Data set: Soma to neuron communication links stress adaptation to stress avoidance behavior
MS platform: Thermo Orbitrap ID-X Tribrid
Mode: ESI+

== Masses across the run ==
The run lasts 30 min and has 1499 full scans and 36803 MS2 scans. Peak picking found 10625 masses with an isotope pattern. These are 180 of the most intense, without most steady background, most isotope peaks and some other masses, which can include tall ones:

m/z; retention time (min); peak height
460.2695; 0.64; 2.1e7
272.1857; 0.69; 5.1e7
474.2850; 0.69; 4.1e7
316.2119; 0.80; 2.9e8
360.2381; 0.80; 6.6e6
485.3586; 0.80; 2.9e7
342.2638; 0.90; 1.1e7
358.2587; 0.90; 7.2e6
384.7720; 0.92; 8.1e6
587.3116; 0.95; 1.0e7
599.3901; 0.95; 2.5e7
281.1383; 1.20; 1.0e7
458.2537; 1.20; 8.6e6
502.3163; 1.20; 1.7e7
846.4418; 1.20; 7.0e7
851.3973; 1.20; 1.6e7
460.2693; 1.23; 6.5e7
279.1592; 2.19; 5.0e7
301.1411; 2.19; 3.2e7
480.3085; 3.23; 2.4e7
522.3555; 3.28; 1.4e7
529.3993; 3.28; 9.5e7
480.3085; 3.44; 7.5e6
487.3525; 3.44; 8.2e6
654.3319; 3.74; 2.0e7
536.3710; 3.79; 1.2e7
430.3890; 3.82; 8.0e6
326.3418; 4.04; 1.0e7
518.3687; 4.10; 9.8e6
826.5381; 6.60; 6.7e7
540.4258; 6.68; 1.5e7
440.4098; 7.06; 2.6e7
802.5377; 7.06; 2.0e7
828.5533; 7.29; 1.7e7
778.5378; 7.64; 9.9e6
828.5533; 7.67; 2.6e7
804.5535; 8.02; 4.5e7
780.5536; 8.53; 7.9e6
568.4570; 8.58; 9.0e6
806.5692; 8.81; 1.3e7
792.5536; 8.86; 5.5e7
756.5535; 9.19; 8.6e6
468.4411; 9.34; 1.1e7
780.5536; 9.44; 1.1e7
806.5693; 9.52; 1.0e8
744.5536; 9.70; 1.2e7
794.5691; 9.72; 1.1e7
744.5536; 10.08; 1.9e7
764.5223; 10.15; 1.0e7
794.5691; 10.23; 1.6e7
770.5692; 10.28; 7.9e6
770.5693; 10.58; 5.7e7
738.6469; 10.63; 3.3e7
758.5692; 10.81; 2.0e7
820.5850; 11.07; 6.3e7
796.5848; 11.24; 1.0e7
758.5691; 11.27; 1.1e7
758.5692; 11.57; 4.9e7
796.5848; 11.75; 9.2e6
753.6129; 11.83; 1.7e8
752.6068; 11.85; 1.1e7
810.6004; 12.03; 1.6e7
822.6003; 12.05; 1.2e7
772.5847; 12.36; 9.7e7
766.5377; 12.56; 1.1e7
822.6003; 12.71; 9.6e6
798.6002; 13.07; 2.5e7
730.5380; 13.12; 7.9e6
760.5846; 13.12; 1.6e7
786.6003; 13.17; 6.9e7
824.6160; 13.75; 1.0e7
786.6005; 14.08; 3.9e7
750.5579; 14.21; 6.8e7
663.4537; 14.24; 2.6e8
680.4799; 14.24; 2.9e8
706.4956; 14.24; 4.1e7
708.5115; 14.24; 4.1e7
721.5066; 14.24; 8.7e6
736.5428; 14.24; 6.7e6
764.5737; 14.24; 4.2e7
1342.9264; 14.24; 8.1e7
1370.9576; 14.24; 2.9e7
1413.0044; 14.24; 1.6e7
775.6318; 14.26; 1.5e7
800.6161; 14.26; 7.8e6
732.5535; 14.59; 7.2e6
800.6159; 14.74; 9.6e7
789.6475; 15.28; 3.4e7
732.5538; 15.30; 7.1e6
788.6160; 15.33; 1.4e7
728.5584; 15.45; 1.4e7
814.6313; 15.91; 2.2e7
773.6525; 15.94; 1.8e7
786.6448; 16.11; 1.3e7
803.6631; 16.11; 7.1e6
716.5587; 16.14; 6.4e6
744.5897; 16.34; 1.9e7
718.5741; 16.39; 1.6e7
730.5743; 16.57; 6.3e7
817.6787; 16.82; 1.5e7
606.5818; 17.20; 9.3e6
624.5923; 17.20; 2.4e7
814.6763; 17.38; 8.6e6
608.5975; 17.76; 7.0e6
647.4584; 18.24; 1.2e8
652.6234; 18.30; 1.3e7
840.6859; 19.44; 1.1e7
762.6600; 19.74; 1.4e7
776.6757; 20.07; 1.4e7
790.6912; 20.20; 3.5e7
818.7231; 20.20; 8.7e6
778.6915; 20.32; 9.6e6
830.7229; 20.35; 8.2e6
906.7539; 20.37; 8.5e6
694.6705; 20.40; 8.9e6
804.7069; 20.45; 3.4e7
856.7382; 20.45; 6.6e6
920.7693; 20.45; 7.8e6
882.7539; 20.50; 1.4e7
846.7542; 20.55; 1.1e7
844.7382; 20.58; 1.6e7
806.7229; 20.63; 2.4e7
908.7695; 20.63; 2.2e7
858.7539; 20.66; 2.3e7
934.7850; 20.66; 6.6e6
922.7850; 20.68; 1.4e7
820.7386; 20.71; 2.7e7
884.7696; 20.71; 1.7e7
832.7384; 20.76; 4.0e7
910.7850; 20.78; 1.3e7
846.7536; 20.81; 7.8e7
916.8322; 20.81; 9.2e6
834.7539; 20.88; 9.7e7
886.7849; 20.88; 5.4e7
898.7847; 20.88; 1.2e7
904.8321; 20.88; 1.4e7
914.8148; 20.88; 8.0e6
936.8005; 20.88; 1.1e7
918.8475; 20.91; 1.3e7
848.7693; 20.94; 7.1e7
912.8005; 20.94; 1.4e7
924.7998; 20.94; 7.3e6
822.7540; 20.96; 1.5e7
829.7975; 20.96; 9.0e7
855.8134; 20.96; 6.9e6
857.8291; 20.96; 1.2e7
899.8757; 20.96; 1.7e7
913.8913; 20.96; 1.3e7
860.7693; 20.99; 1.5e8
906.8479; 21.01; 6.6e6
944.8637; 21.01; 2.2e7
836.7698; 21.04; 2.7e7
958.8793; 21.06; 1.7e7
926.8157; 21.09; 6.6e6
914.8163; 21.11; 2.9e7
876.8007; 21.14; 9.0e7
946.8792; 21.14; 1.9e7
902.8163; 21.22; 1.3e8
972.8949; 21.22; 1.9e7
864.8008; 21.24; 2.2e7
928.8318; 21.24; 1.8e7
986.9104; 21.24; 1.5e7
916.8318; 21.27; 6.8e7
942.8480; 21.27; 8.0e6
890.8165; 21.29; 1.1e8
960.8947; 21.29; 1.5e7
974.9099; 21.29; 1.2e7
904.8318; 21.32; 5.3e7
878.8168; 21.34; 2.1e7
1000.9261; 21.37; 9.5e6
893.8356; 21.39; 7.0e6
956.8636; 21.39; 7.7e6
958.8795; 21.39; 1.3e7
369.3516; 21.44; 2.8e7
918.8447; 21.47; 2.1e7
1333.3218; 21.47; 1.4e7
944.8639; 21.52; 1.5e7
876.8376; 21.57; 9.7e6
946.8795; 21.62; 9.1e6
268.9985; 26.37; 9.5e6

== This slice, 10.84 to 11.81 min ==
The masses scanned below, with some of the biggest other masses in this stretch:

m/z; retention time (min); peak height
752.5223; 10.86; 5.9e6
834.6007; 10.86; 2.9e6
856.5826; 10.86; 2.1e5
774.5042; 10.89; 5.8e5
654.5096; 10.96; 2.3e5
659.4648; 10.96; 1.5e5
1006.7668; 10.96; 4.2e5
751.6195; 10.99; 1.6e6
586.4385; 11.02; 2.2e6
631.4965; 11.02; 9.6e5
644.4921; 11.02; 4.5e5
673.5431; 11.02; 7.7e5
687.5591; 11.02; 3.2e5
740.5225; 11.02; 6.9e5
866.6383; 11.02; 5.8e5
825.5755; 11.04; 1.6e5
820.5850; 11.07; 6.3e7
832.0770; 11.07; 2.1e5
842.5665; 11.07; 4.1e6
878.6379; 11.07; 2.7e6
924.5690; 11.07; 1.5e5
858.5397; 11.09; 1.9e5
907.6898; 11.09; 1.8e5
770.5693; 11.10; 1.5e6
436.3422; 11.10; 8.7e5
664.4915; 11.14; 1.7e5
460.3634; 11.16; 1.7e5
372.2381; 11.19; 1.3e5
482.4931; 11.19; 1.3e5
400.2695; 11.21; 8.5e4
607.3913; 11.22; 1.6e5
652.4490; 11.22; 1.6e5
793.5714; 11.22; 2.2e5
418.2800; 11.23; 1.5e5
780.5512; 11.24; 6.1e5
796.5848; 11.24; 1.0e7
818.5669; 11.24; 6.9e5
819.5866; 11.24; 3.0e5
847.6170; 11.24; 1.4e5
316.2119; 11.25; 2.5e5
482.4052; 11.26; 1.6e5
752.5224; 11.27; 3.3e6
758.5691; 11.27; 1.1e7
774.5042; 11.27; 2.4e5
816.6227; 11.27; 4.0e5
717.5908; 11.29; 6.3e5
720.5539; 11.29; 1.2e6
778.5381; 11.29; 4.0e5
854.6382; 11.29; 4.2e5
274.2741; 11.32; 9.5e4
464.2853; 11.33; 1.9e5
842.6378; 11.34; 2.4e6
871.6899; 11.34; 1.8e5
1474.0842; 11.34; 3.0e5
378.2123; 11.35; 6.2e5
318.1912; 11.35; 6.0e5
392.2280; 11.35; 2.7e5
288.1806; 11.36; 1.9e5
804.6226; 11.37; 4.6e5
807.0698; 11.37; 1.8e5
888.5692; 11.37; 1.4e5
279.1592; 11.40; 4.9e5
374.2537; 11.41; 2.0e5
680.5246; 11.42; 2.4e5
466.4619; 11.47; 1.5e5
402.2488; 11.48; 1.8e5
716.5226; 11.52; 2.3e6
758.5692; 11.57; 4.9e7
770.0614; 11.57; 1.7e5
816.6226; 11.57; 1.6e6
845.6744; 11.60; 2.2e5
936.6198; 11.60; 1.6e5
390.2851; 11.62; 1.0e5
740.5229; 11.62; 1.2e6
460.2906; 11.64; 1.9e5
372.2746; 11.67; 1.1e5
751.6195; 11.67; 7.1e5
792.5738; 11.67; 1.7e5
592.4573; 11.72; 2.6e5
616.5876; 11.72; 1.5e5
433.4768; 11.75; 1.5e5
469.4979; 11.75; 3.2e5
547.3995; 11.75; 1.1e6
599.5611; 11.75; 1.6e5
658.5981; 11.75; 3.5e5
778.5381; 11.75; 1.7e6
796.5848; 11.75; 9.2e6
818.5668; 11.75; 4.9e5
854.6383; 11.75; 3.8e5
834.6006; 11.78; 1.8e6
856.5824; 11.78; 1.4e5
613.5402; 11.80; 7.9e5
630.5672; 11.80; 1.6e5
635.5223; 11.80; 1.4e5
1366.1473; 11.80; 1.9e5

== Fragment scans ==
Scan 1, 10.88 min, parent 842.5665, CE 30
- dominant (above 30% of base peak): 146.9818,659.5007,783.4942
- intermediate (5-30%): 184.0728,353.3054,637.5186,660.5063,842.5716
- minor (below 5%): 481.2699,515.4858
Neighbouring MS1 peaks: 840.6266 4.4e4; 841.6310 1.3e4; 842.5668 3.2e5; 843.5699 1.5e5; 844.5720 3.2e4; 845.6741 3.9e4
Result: Ion C47H82NNaO8P+, likely [M+Na]+ of C47H82NO8P; structure open. Confidence 0.97. Likely class: Glycerophospholipids.
Assigned peaks: 146.9818 C2H5NaO4P+; 353.3054 C22H41O3+; 481.2699 C26H42O6P+; 637.5186 C42H69O4+; 783.4942 C44H73NaO8P+; 842.5716 C47H82NNaO8P+ precursor

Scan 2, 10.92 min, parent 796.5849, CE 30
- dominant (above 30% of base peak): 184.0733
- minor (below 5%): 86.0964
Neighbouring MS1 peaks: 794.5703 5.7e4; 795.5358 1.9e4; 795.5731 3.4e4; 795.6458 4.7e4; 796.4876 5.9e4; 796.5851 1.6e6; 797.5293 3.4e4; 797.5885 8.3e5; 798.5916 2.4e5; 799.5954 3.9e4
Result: Tentative composition C45H83NO8P+.
Assigned peaks: 184.0733 C5H15NO4P+

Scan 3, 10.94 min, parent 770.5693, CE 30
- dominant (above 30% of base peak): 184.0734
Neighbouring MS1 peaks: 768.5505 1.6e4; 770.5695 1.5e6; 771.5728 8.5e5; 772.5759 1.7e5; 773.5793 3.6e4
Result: Composition C43H81NO8P+; not identified further. Confidence 0.99. Likely class: Glycerophospholipids.
Assigned peaks: 184.0734 C5H15NO4P+

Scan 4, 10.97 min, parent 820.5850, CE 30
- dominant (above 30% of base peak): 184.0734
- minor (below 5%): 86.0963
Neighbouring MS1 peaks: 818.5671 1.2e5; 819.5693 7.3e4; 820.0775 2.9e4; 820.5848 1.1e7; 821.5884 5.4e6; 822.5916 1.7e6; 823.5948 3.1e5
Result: Elutes with scan 1, and together they fit one molecule, C47H82NO8P, as [M+Na]+ there and [M+H]+ here. The ion is then C47H83NO8P+.
Assigned peaks: 184.0734 C5H15NO4P+

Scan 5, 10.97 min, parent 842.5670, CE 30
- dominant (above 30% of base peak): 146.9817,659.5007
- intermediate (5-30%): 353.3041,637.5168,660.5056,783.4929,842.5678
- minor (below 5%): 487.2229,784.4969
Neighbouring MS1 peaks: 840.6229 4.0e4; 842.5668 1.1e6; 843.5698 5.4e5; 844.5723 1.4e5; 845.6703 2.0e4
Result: Ion C47H82NNaO8P+, likely [M+Na]+ of C47H82NO8P; structure open. Confidence 0.97. Likely class: Glycerophospholipids.
Assigned peaks: 146.9817 C2H5NaO4P+; 353.3041 C22H41O3+; 783.4929 C44H73NaO8P+; 842.5678 C47H82NNaO8P+ precursor

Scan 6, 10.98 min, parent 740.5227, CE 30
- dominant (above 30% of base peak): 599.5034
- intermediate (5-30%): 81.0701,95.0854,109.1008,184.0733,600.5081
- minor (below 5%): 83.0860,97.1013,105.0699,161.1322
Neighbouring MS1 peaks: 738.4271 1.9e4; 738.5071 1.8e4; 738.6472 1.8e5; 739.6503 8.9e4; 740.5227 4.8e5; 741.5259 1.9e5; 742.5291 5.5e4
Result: Composition C41H75NO8P+; not identified further. Confidence 1.00. Likely class: Glycerophospholipids.
Assigned peaks: 81.0701 C6H9+; 83.0860 C6H11+; 95.0854 C7H11+; 97.1013 C7H13+; 105.0699 C8H9+; 109.1008 C8H13+; 161.1322 C12H17+; 184.0733 C5H15NO4P+; 599.5034 C39H67O4+

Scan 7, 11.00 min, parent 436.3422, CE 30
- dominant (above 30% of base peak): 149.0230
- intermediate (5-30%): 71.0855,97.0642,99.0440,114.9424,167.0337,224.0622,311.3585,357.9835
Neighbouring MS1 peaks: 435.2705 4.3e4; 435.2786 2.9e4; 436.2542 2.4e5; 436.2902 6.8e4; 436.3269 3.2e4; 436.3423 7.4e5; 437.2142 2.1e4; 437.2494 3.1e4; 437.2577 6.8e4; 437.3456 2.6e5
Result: Ion C26H46NO4+, likely [M+NH4]+ of C26H42O4; structure open. Confidence 0.90. Likely class: Benzene and substituted derivatives.
Assigned peaks: 71.0855 C5H11+; 97.0642 C6H9O+; 99.0440 C5H7O2+; 149.0230 C8H5O3+; 167.0337 C8H7O4+
Candidates for C26H42O4 [M+NH4]+, with the chance of each: Dinonyl phthalate, CCCCCCCCCOC(=O)c1ccccc1C(=O)OCCCCCCCCC (11%); Octyl decyl phthalate, CCCCCCCCCCOC(=O)c1ccccc1C(=O)OCCCCCCCC (5%); 1-O-heptyl 2-O-undecyl benzene-1,2-dicarboxylate, CCCCCCCCCCCOC(=O)c1ccccc1C(=O)OCCCCCCC (4%); bis(2-ethylheptyl) benzene-1,2-dicarboxylate, CCCCCC(CC)COC(=O)c1ccccc1C(=O)OCC(CC)CCCCC (3%); none of these (77%)

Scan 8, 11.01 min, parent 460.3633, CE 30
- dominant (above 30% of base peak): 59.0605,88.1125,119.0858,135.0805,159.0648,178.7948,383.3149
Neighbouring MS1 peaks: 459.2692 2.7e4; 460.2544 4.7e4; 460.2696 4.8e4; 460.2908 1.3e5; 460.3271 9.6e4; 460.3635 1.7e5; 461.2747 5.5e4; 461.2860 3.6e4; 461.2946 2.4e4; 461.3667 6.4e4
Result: Composition C25H50NO6+; not identified further. Confidence 0.96.
Assigned peaks: 119.0858 C9H11+; 135.0805 C9H11O+; 159.0648 C7H11O4+; 383.3149 C23H43O4+

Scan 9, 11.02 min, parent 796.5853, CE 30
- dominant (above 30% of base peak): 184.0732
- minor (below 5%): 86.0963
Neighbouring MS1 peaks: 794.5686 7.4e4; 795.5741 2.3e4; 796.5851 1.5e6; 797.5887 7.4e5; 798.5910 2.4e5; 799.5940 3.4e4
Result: Tentative composition C45H83NO8P+.
Assigned peaks: 184.0732 C5H15NO4P+

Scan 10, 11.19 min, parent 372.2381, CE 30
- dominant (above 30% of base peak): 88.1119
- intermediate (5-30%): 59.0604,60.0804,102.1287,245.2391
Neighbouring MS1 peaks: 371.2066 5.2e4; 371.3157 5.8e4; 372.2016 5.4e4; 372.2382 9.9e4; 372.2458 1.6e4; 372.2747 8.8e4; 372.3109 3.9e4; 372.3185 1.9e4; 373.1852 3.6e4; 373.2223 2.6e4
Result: Fragments with one fitting formula: 88.1119 C5H14N+, 60.0804 C3H10N+, 59.0604 C2H7N2+. Formula: undetermined. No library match. The spectrum may be mixed.

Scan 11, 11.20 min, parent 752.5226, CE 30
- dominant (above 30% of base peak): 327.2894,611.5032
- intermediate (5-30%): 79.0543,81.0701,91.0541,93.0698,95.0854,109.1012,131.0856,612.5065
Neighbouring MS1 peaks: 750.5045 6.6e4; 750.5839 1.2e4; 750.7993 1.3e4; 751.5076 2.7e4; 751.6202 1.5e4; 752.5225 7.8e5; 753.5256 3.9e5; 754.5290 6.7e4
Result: Fragments are those of a phosphatidylethanolamine. Mass fits PE 37:5, C42H74NO8P, as [M+H]+.
Assigned peaks: 79.0543 C6H7+; 81.0701 C6H9+; 91.0541 C7H7+; 93.0698 C7H9+; 95.0854 C7H11+; 109.1012 C8H13+; 131.0856 C10H11+; 327.2894 C20H39O3+; 611.5032 C40H67O4+

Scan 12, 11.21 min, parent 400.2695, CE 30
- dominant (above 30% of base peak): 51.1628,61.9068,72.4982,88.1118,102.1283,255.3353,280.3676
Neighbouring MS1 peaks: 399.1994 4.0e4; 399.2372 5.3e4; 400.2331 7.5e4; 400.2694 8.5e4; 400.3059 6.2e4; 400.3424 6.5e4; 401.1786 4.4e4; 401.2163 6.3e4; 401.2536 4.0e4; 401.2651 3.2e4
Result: Tentative composition C21H38NO6+. This scan alone may not settle the call. Some main peaks are unassigned, so the spectrum may be mixed. The spectrum may be mixed.

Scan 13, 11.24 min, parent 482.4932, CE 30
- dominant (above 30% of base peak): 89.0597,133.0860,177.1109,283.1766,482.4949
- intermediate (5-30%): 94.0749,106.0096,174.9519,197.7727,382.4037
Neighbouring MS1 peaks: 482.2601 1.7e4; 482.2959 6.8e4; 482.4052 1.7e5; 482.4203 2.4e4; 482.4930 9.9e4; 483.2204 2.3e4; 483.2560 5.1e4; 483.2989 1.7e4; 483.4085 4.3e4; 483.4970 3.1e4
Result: Fragments with one fitting formula: 133.0860 C6H13O3+, 89.0597 C4H9O2+. Formula: undetermined. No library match. The spectrum may be mixed.

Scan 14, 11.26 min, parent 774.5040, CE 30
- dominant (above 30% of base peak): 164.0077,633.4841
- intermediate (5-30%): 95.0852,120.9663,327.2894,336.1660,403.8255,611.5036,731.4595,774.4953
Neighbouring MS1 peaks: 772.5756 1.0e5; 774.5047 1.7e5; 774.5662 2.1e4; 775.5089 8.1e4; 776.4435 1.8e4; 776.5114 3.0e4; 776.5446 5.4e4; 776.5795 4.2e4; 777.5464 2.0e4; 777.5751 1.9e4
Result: Comes out with scan 11, and together they fit one molecule, C42H74NO8P, as [M+H]+ there and [M+Na]+ here. So this ion is probably C42H74NNaO8P+.
Assigned peaks: 95.0852 C7H11+; 164.0077 C2H8NNaO4P+; 327.2894 C20H39O3+; 611.5036 C40H67O4+; 633.4841 C40H66NaO4+; 731.4595 C40H69NaO8P+; 774.4953 C42H74NNaO8P+ precursor

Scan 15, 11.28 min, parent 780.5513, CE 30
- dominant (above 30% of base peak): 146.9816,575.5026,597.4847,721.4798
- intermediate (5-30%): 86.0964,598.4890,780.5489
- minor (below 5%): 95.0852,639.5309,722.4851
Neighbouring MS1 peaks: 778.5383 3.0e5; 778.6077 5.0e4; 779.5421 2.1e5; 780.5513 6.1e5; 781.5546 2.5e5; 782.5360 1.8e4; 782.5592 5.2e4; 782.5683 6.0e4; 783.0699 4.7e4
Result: Ion C42H80NNaO8P+, likely [M+Na]+ of C42H80NO8P; structure open. Confidence 0.82. Likely class: Glycerophospholipids.
Assigned peaks: 86.0964 C5H12N+; 146.9816 C2H5NaO4P+; 575.5026 C37H67O4+; 780.5489 C42H80NNaO8P+ precursor

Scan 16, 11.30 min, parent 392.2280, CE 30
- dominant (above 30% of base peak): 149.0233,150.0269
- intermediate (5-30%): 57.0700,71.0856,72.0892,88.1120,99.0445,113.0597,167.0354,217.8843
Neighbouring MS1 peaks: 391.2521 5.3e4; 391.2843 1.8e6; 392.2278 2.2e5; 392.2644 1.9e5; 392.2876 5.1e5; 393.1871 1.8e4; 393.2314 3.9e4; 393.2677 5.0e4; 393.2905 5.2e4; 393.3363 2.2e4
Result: Tentative composition C18H34NO8+. This ion alone may not settle the call. Confidence 0.74. The spectrum may be mixed.
Assigned peaks: 57.0700 C4H9+; 71.0856 C5H11+; 88.1120 C5H14N+; 99.0445 C5H7O2+; 113.0597 C6H9O2+; 149.0233 C8H5O3+

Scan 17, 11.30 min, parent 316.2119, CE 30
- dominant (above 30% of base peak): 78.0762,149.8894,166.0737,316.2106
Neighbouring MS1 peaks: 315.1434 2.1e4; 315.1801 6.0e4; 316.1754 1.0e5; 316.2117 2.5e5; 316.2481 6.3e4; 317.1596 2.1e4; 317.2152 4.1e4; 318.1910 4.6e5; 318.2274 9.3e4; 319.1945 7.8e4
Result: Composition C16H30NO5+; not identified further. This scan alone may not settle the call. Some main peaks are unassigned, so the spectrum may be mixed.

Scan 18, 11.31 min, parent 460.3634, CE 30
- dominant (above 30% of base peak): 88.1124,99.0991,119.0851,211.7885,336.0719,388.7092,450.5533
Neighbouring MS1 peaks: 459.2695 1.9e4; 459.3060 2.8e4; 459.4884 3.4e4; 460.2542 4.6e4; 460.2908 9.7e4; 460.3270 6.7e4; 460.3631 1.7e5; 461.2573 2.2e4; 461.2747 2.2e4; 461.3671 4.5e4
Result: Composition C25H50NO6+; not identified further. This scan alone may not settle the call. Some main peaks are unassigned, so the spectrum may be mixed. The spectrum may be mixed.

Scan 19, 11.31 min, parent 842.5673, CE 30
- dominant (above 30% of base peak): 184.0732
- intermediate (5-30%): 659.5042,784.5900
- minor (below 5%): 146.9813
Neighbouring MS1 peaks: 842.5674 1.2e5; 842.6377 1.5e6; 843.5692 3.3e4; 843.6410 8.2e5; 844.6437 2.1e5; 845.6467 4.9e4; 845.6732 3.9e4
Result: Tentative composition C47H82NNaO8P+. Confidence 0.82. Likely class: Glycerophospholipids. The spectrum may be mixed.
Assigned peaks: 146.9813 C2H5NaO4P+; 659.5042 C44H67O4+

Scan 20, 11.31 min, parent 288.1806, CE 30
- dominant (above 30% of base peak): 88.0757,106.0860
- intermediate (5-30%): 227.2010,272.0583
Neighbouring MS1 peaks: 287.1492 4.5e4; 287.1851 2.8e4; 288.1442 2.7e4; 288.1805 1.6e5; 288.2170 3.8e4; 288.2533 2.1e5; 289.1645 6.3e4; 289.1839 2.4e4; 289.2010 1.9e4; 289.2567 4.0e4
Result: Tentative composition C14H26NO5+. This scan alone may not settle the call. Confidence 0.83. The spectrum may be mixed.
Assigned peaks: 88.0757 C4H10NO+; 106.0860 C4H12NO2+

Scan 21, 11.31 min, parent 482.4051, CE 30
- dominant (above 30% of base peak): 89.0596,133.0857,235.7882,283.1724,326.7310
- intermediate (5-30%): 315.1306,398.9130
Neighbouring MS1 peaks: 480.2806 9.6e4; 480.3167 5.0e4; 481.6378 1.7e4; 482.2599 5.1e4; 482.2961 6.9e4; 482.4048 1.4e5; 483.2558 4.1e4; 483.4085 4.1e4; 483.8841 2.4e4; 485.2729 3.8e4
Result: Ion C25H56NO7+, likely [M+NH4]+ of C25H52O7; structure open. Confidence 0.87. Likely class: Organooxygen compounds. This scan alone may not settle the call.
Candidates for C25H52O7 [M+NH4]+, with the chance of each: CCCCCCCCCCCCCOCCOCCOCCOCCOCCOCCO (25%); CCCCCCCCCCCC(C)OCCOCCOCCOCCOCCOCCO (in silico) (5%); none of these (70%)

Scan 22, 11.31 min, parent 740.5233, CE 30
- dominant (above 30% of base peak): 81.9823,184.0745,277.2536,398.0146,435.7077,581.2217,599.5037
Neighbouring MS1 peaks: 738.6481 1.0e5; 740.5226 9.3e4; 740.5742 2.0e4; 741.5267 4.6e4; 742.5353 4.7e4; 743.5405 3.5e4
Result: Tentative composition C41H75NO8P+. Confidence 0.69.
Assigned peaks: 599.5037 C39H67O4+

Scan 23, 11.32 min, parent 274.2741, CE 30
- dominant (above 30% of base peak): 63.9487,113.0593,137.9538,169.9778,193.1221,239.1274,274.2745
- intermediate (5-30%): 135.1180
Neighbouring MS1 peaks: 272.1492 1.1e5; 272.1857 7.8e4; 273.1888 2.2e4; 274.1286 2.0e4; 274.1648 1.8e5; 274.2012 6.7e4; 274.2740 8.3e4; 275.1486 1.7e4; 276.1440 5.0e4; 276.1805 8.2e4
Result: Tentative composition C16H36NO2+. Some main peaks are unassigned, so the spectrum may be mixed. The spectrum may be mixed.

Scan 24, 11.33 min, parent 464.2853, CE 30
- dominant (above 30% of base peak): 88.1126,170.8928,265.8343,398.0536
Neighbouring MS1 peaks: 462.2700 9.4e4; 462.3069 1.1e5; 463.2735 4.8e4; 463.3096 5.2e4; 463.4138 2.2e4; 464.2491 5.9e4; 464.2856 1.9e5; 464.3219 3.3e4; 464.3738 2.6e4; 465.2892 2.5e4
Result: Tentative composition C22H42NO9+. This ion alone may not settle the call. Some main peaks are unassigned, so the spectrum may be mixed.

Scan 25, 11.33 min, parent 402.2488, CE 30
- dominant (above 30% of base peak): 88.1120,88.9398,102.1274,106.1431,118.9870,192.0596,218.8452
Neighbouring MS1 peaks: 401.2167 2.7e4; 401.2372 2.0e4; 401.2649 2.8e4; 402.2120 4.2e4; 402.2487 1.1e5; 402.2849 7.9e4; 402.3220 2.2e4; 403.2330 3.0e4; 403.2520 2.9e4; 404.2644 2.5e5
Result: Tentative composition C20H36NO7+. This ion alone may not settle the call. Some main peaks are unassigned, so the spectrum may be mixed. The spectrum may be mixed.

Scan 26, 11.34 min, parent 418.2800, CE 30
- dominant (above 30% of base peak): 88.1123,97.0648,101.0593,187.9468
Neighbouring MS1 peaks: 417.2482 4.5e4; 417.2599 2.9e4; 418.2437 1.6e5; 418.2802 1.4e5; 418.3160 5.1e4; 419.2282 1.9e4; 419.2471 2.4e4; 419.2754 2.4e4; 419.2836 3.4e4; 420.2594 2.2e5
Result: Tentative composition C21H40NO7+. Confidence 0.51. The spectrum may be mixed.
Assigned peaks: 88.1123 C5H14N+; 97.0648 C6H9O+; 101.0593 C5H9O2+

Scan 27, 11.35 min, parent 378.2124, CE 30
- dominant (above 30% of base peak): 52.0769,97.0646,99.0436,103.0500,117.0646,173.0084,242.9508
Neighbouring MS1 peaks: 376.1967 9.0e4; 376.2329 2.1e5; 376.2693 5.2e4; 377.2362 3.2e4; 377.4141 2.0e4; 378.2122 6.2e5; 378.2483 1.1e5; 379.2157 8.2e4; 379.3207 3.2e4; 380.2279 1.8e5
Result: Tentative composition C17H32NO8+. This scan alone may not settle the call.

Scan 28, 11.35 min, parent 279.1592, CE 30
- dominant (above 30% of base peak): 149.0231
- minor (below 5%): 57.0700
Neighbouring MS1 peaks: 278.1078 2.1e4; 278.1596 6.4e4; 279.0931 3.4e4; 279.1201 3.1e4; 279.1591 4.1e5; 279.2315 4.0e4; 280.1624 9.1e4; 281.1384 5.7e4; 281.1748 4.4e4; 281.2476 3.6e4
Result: Ion C16H23O4+, likely [M+H]+ of C16H22O4; structure open. Confidence 0.70. Likely class: Benzene and substituted derivatives.
Assigned peaks: 57.0700 C4H9+; 149.0231 C8H5O3+
Candidates for C16H22O4 [M+H]+, with the chance of each: Dibutyl phthalate, CCCCOC(=O)c1ccccc1C(=O)OCCCC (32%); Diisobutyl phthalate, CC(C)COC(=O)c1ccccc1C(=O)OCC(C)C (10%); Octyl hydrogen phthalate, CCCCCCCCOC(=O)c1ccccc1C(=O)O (7%); none of these (51%)

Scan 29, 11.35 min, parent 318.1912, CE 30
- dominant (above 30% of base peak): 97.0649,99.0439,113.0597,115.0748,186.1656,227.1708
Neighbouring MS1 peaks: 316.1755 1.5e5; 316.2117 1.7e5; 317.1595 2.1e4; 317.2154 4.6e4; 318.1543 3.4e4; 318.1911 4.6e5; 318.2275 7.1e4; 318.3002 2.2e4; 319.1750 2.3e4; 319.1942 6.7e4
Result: Tentative composition C15H28NO6+. This scan alone may not settle the call. Confidence 0.88.
Assigned peaks: 97.0649 C6H9O+; 99.0439 C5H7O2+; 113.0597 C6H9O2+; 115.0748 C6H11O2+

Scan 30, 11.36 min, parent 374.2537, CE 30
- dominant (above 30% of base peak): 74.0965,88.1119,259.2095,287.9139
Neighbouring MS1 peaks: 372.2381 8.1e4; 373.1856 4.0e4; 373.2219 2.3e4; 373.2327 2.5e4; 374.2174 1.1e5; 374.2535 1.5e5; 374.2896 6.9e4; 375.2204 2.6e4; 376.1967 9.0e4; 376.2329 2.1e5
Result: Tentative composition C19H36NO6+. This scan alone may not settle the call. Confidence 0.84. The spectrum may be mixed.
Assigned peaks: 74.0965 C4H12N+; 88.1119 C5H14N+

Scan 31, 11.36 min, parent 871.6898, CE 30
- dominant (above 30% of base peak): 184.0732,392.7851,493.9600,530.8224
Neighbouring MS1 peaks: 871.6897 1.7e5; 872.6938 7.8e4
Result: Tentative composition C49H96N2O8P+.

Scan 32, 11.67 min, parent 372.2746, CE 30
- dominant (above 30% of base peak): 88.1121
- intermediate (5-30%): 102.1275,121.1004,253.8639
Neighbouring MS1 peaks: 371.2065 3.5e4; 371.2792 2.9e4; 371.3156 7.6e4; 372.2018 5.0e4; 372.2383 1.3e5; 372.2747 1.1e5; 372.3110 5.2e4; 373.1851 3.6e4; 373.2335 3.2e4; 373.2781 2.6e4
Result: Composition C20H38NO5+; not identified further. Confidence 0.94.
Assigned peaks: 88.1121 C5H14N+; 102.1275 C6H16N+; 121.1004 C9H13+

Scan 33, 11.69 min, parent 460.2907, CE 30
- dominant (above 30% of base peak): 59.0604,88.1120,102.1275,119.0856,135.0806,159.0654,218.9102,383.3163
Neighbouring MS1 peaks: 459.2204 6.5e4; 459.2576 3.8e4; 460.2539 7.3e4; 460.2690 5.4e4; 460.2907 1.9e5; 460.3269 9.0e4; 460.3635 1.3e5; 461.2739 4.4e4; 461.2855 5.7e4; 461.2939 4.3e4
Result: Tentative composition C23H42NO8+. The call may need more than this one scan. Confidence 0.74. The spectrum may be mixed.
Assigned peaks: 119.0856 C9H11+; 135.0806 C9H11O+; 159.0654 C7H11O4+

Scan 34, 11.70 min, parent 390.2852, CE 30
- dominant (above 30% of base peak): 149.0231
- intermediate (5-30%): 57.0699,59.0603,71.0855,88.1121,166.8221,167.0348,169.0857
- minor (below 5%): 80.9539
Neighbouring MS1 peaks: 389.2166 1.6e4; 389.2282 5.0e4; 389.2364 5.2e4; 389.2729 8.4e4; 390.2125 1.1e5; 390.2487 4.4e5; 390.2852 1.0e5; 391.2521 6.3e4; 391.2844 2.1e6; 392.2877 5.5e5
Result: Composition C20H40NO6+; not identified further. This ion alone may not settle the call. Confidence 0.90.
Assigned peaks: 57.0699 C4H9+; 71.0855 C5H11+; 88.1121 C5H14N+; 149.0231 C8H5O3+; 169.0857 C9H13O3+

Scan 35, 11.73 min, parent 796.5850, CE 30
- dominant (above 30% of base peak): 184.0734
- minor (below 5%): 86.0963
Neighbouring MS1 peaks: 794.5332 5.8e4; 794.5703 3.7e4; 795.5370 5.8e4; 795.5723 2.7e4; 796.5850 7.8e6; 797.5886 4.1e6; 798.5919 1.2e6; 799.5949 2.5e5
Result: Tentative composition C45H83NO8P+.
Assigned peaks: 184.0734 C5H15NO4P+

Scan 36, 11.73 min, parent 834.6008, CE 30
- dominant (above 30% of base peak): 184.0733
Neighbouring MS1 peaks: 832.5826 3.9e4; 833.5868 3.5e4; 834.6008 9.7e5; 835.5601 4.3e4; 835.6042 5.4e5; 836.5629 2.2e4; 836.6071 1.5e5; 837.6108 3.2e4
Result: [M+H]+ of PC 40:6, C48H84NO8P. Confidence 0.98.
Assigned peaks: 184.0733 C5H15NO4P+

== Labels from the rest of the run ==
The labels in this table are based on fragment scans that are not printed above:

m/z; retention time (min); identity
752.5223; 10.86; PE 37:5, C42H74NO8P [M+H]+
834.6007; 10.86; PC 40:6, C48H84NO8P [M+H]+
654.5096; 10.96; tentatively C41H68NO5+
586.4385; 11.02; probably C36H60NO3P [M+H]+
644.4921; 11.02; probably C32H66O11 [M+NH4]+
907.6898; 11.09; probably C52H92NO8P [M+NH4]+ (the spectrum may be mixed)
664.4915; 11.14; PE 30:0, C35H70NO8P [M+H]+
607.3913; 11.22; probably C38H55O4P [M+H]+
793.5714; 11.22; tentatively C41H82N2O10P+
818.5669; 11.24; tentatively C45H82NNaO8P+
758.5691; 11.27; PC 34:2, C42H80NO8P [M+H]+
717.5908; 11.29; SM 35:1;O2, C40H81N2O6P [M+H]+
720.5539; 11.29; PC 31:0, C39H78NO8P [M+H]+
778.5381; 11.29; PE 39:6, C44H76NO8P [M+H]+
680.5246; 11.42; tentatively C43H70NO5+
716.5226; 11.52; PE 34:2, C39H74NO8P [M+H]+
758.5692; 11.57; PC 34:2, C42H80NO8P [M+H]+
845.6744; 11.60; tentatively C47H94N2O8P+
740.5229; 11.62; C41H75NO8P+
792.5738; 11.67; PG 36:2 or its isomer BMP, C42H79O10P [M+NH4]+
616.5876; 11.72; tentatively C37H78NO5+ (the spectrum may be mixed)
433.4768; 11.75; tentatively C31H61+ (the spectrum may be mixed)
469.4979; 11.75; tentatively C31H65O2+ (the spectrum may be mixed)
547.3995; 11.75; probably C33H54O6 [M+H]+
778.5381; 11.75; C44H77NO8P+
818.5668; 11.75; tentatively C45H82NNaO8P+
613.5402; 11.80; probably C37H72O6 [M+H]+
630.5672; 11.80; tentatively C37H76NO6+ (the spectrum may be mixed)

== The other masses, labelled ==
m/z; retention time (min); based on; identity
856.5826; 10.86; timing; probably [M+Na]+ of the molecule that gives 834.6007 (PC 40:6)
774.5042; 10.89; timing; probably [M+Na]+ of the molecule that gives 752.5223 (PE 37:5)
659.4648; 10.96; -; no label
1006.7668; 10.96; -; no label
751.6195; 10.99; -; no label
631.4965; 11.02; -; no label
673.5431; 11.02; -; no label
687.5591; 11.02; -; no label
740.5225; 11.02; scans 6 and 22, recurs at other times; C41H75NO8P+ (perhaps background, or a peak's tail)
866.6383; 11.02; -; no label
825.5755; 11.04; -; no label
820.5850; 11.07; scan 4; probably C47H82NO8P [M+H]+
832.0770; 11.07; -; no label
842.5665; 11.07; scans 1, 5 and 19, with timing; probably [M+Na]+ of the molecule that gives 820.5850 (C47H82NO8P)
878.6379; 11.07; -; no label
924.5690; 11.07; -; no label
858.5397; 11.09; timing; probably [M+K]+ of the molecule that gives 820.5850 (C47H82NO8P)
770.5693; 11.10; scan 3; C43H81NO8P+
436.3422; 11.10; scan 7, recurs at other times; probably C26H42O4 [M+NH4]+ (perhaps background, or a peak's tail)
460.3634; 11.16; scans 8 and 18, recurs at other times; C25H50NO6+ (perhaps background, or a peak's tail)
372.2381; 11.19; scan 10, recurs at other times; no label (perhaps background, or a peak's tail)
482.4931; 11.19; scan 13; no label
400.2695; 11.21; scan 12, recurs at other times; tentatively C21H38NO6+ (the spectrum may be mixed) (perhaps background, or a peak's tail)
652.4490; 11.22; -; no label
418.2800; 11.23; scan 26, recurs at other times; tentatively C21H40NO7+ (the spectrum may be mixed) (perhaps background, or a peak's tail)
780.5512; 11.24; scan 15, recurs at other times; probably C42H80NO8P [M+Na]+ (perhaps background, or a peak's tail)
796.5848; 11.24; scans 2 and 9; tentatively C45H83NO8P+
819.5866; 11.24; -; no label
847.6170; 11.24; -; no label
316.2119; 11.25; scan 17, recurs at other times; probably C16H30NO5+ (the spectrum may be mixed) (perhaps background, or a peak's tail)
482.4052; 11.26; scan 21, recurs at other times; probably C25H52O7 [M+NH4]+ (perhaps background, or a peak's tail)
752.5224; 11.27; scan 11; PE 37:5, C42H74NO8P [M+H]+
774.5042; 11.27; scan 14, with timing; probably [M+Na]+ of the molecule that gives 752.5224 (PE 37:5)
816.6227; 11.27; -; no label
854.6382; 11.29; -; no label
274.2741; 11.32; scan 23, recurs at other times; tentatively C16H36NO2+ (the spectrum may be mixed) (perhaps background, or a peak's tail)
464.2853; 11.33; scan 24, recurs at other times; tentatively C22H42NO9+ (the spectrum may be mixed) (perhaps background, or a peak's tail)
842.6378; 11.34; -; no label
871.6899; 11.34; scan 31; tentatively C49H96N2O8P+
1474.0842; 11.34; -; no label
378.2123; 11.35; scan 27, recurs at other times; tentatively C17H32NO8+ (perhaps background, or a peak's tail)
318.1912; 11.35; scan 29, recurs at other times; tentatively C15H28NO6+ (perhaps background, or a peak's tail)
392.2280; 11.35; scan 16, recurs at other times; tentatively C18H34NO8+ (the spectrum may be mixed) (perhaps background, or a peak's tail)
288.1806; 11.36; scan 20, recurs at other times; tentatively C14H26NO5+ (the spectrum may be mixed) (perhaps background, or a peak's tail)
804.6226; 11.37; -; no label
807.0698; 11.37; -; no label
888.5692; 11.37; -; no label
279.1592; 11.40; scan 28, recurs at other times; probably C16H22O4 [M+H]+ (perhaps background, or a peak's tail)
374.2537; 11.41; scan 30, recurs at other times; tentatively C19H36NO6+ (the spectrum may be mixed) (perhaps background, or a peak's tail)
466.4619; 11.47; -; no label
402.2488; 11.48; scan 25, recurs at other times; tentatively C20H36NO7+ (the spectrum may be mixed) (perhaps background, or a peak's tail)
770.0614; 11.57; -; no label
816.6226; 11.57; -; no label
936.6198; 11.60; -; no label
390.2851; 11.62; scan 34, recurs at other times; probably C20H40NO6+ (perhaps background, or a peak's tail)
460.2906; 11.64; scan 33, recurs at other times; tentatively C23H42NO8+ (the spectrum may be mixed) (perhaps background, or a peak's tail)
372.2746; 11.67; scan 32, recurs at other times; C20H38NO5+ (perhaps background, or a peak's tail)
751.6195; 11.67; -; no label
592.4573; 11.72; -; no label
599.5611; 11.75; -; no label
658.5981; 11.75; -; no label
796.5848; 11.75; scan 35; tentatively C45H83NO8P+
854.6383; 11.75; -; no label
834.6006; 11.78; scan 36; PC 40:6, C48H84NO8P [M+H]+
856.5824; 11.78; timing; probably [M+Na]+ of the molecule that gives 834.6006 (PC 40:6)
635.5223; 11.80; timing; probably [M+Na]+ of the molecule that gives 613.5402 (C37H72O6)
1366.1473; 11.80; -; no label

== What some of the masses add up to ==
- At 10.86 min, 2 masses probably come from one molecule, PE 37:5 (C42H74NO8P): 752.5223 [M+H]+ and 774.5042 [M+Na]+.
- At 10.86 min, 2 masses probably come from one molecule, PC 40:6 (C48H84NO8P): 834.6007 [M+H]+ and 856.5826 [M+Na]+.
- At 11.07 min, 3 masses probably come from one molecule, C47H82NO8P: 820.5850 [M+H]+, 842.5665 [M+Na]+ and 858.5397 [M+K]+.
- At 11.27 min, 2 masses probably come from one molecule, PE 37:5 (C42H74NO8P): 752.5224 [M+H]+ and 774.5042 [M+Na]+.
- At 11.78 min, 2 masses probably come from one molecule, PC 40:6 (C48H84NO8P): 834.6006 [M+H]+ and 856.5824 [M+Na]+.
- At 11.80 min, 2 masses probably come from one molecule, C37H72O6: 613.5402 [M+H]+ and 635.5223 [M+Na]+.